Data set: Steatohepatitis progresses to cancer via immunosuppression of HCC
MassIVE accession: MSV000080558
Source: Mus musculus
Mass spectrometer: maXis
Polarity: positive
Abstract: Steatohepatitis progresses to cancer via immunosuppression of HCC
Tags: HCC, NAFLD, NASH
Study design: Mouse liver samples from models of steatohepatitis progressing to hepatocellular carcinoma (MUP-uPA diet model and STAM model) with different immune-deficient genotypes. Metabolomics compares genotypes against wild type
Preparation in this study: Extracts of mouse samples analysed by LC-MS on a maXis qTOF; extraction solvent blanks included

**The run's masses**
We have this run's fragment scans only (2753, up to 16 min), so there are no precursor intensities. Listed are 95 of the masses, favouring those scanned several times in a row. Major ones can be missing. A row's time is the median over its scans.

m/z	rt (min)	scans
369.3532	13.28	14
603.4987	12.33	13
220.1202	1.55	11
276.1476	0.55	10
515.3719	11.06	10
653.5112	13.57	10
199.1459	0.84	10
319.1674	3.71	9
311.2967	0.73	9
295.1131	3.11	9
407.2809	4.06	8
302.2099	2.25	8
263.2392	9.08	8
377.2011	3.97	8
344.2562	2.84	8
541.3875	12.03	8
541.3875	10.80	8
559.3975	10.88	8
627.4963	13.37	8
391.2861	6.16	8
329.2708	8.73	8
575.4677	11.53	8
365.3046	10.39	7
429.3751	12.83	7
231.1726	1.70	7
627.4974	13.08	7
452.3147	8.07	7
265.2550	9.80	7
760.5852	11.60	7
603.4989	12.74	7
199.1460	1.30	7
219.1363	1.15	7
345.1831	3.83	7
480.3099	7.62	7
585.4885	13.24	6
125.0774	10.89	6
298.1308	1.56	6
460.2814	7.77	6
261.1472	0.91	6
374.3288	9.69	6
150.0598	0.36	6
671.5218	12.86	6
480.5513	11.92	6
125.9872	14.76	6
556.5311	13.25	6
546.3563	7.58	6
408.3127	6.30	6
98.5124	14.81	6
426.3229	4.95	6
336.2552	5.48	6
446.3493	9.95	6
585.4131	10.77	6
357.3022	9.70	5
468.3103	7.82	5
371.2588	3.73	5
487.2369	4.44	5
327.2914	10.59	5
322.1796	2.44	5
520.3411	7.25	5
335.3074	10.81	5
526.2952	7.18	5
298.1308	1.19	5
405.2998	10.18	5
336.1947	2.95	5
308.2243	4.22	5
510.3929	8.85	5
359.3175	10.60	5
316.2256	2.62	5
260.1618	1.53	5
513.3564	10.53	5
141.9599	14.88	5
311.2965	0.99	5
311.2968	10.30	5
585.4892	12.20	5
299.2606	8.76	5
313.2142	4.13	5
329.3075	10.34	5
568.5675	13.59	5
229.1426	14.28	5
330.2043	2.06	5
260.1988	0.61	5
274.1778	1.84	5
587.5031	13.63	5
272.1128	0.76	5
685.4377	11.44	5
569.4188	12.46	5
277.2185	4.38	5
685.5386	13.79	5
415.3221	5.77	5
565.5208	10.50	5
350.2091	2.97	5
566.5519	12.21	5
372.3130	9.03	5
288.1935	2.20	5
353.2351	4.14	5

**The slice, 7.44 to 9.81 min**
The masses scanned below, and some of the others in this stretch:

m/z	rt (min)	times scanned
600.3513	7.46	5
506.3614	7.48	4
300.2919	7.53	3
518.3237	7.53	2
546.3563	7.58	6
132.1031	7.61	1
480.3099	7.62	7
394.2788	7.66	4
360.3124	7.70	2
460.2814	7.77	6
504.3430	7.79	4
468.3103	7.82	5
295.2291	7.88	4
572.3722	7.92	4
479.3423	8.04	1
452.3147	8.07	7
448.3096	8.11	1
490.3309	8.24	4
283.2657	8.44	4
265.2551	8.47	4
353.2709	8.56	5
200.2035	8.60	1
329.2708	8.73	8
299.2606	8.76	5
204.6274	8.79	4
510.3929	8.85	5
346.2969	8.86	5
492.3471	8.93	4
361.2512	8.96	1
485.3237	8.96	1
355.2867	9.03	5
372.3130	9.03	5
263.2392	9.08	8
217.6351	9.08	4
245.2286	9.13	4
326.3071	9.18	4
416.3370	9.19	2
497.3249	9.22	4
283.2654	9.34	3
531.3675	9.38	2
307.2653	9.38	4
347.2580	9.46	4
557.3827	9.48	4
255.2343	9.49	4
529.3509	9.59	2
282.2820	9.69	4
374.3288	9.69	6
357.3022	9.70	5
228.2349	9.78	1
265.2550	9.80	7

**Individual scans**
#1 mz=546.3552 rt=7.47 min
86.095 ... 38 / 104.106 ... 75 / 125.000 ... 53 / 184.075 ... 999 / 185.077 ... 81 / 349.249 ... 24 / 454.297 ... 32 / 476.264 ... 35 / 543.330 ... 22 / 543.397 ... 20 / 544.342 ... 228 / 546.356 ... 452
Lipid: LPC 20:3 (C28H52NO7P, [M+H]+). The chain is known only by its carbons and double bonds.

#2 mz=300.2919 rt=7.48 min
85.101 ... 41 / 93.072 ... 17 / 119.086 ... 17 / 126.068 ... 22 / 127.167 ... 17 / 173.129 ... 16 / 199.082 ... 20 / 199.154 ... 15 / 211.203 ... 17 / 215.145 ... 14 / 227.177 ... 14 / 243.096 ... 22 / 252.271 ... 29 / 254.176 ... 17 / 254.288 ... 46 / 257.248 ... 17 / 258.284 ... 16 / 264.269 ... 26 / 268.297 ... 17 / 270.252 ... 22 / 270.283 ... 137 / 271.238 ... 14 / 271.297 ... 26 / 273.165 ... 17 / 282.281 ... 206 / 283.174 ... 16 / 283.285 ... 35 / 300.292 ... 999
Composition C18H38NO2+; not identified further.

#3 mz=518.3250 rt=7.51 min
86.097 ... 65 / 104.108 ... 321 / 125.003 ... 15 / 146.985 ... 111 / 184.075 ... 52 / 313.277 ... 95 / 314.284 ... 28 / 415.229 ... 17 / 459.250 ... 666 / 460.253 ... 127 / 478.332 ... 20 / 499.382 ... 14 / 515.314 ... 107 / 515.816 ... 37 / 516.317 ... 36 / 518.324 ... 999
Tentative: LPC 16:0 (C24H50NO7P, [M+Na]+).

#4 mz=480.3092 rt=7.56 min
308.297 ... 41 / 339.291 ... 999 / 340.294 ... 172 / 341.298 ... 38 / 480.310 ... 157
LPE 18:1, C23H46NO7P, [M+H]+; lysophosphatidylethanolamine by its class-specific fragments.

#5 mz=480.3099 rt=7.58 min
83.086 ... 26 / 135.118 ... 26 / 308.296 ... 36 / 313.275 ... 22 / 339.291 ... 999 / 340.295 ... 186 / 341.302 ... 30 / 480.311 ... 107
[M+H]+ of LPE 18:1, C23H46NO7P (rule-based lipid annotation).

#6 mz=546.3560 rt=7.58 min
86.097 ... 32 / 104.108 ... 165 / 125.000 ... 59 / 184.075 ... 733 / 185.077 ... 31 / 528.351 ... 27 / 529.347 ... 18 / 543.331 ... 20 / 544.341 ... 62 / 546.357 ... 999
[M+H]+ of LPC 20:3, C28H52NO7P (rule-based lipid annotation).

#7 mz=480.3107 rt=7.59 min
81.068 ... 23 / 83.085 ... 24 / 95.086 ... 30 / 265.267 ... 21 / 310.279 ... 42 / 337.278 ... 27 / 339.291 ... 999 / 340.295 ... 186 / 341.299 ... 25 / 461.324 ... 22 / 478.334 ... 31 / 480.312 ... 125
Lipid: LPE 18:1 (C23H46NO7P, [M+H]+).

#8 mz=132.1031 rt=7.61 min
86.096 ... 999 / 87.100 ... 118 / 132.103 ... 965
Ion C6H14NO2+, likely [M+H]+ of C6H13NO2; structure open. Likely class: Carboxylic acids and derivatives.
Structure candidates for C6H13NO2 [M+H]+, most likely first: 25% Leucine, CC(C)CC(N)C(=O)O; 8% Isoleucine, CCC(C)C(N)C(=O)O; 67% not listed

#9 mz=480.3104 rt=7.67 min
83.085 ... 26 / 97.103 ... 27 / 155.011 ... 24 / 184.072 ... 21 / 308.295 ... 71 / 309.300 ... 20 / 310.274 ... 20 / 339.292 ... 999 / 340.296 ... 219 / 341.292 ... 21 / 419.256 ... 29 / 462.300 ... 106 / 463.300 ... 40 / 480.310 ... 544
LPE 18:1, C23H46NO7P, [M+H]+; lysophosphatidylethanolamine by its class-specific fragments. Double-bond position and branching are not determined.

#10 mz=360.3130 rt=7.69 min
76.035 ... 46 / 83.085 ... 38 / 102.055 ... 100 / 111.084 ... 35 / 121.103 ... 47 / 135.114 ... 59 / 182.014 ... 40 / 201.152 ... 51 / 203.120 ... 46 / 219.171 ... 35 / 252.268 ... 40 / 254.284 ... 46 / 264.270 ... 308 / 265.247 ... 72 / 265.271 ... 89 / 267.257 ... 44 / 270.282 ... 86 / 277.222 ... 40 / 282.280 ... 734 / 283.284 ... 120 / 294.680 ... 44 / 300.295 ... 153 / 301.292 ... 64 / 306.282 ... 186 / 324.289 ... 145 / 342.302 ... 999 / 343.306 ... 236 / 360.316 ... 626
[M+H]+ of C20H41NO4. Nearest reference: Cer 20:0;O3; the fit is partial.

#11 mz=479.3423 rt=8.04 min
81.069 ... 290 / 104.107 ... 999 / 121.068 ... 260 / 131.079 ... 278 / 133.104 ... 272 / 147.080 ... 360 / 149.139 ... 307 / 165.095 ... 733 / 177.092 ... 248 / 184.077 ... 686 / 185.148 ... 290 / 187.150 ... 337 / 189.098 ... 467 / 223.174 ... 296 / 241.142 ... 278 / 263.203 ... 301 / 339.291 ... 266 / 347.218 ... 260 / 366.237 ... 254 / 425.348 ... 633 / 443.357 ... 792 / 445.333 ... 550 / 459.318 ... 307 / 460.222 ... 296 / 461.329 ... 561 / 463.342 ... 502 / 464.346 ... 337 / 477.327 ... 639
Fragments with one fitting formula: 104.107 C5H14NO+. Possible markers: 104.107 (choline).

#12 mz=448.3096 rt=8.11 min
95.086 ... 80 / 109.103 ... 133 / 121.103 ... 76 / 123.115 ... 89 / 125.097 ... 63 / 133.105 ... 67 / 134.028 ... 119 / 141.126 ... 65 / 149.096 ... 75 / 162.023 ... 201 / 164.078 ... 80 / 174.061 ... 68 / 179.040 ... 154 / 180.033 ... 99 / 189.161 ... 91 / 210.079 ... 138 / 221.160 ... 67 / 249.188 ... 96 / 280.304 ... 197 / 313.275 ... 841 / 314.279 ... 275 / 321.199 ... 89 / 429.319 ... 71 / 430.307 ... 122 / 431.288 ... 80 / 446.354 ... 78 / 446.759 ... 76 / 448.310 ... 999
Ion C23H46NO5S+, likely [M+H]+ of C23H45NO5S; structure open. Likely class: Carboxylic acids and derivatives. A better scan would help confirm this.

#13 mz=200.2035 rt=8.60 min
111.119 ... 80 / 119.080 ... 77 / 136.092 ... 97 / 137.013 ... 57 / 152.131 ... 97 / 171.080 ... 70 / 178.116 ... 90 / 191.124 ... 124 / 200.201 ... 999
Tentative composition C12H26NO+. A better scan would help confirm this.

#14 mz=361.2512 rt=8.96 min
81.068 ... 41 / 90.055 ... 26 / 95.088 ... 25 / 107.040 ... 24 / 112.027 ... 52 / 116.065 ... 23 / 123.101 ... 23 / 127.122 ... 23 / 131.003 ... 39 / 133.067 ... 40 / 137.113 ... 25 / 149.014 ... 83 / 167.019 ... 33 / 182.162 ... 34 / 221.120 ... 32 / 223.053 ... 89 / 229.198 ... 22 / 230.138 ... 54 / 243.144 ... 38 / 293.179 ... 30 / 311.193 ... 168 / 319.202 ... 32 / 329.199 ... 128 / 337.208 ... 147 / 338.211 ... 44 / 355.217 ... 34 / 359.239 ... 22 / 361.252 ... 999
Mass differences fit C3H6 to 319.202. Fragments with one fitting formula: 127.122 C7H15N2+, 90.055 C3H8NO2+.

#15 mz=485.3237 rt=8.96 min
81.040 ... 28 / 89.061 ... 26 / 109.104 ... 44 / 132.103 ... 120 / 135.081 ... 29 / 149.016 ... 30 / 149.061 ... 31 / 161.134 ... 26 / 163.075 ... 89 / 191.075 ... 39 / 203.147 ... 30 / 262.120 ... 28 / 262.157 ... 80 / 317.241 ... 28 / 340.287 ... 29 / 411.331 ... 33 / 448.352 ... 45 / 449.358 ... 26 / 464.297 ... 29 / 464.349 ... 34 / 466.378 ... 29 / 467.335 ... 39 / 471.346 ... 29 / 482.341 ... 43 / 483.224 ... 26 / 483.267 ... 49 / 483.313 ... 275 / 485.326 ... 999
Tentative composition C30H45O5+. A better scan would help confirm this.

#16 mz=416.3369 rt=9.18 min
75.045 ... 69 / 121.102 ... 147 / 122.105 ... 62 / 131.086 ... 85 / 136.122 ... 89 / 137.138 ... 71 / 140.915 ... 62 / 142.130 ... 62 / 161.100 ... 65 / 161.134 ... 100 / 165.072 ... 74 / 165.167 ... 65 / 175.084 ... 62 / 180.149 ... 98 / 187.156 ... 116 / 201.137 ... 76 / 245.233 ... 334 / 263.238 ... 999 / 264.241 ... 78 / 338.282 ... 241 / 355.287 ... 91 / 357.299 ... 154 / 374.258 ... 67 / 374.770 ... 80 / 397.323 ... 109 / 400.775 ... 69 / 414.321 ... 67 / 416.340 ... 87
Fragments with one fitting formula: 161.134 C12H17+, 75.045 C3H7O2+.

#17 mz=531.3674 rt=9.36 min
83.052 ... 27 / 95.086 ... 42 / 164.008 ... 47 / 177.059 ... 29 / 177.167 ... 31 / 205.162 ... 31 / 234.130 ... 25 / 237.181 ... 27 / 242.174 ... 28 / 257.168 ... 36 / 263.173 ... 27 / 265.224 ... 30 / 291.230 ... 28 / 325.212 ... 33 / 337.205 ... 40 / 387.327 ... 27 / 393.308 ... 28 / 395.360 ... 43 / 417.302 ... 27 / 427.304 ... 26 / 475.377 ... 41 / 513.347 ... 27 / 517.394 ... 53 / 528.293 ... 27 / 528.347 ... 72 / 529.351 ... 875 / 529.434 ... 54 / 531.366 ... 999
Tentative composition C30H52NaO6+. A better scan would help confirm this.

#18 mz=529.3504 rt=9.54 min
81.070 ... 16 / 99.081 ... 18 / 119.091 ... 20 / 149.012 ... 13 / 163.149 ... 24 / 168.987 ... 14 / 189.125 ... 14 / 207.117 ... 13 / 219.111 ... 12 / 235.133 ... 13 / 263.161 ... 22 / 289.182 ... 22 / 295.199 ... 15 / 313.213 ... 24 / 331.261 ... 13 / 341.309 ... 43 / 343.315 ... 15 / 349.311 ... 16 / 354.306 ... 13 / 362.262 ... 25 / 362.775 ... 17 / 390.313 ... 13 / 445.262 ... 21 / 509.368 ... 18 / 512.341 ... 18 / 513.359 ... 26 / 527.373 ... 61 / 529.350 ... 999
Tentative composition C30H50NaO6+. A better scan would help confirm this.

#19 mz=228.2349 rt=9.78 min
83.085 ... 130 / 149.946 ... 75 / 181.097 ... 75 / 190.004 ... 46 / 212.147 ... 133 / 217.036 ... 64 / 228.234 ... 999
Tentative composition C14H30NO+. A better scan would help confirm this.

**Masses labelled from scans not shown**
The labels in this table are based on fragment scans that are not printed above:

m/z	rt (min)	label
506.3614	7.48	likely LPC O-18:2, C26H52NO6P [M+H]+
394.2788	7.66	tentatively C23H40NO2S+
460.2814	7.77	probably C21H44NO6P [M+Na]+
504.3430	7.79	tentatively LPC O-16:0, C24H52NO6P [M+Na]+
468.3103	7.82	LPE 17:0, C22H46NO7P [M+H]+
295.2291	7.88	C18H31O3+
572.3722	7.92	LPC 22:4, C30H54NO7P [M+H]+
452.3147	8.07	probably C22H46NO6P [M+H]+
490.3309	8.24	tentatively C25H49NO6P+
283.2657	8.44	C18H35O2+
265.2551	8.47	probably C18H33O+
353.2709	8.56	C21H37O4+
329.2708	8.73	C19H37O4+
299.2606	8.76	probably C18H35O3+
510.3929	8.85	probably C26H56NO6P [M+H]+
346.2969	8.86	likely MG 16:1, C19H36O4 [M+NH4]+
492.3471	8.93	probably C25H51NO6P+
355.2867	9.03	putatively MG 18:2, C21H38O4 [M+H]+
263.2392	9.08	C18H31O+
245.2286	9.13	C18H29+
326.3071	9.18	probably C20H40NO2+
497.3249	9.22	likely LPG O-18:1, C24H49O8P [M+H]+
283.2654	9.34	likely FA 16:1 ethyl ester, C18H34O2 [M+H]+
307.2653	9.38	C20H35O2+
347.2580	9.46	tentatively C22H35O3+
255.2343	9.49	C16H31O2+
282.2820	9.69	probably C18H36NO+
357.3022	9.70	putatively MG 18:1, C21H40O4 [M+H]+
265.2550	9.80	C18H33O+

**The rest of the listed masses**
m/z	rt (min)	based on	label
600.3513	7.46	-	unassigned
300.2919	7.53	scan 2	C18H38NO2+
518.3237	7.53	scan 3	tentatively LPC 16:0 or an isomer, C24H50NO7P [M+Na]+
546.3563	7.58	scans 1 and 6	LPC 20:3, C28H52NO7P [M+H]+
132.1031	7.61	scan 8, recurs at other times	probably C6H13NO2 [M+H]+ (perhaps background, or a peak's tail)
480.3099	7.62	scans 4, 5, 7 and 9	LPE 18:1, C23H46NO7P [M+H]+
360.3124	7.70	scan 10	tentatively Cer 20:0;O3 or an isomer, C20H41NO4 [M+H]+
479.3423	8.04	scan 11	unassigned
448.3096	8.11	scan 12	probably C23H45NO5S [M+H]+
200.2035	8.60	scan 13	tentatively C12H26NO+
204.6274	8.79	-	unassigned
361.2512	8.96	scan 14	unassigned
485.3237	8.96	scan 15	tentatively C30H45O5+
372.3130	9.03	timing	probably [M+NH4]+ of the molecule that gives 355.2867 (putatively MG 18:2)
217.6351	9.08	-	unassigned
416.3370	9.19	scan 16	unassigned
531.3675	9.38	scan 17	tentatively C30H52NaO6+
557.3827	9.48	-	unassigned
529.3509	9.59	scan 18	tentatively C30H50NaO6+
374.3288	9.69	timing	probably [M+NH4]+ of the molecule that gives 357.3022 (putatively MG 18:1)
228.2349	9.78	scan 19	tentatively C14H30NO+

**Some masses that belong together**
- At 9.03 min, 2 masses probably come from one molecule, putatively MG 18:2 (C21H38O4): 355.2867 [M+H]+ and 372.3130 [M+NH4]+.
- At 9.70 min, 2 masses probably come from one molecule, putatively MG 18:1 (C21H40O4): 357.3022 [M+H]+ and 374.3288 [M+NH4]+.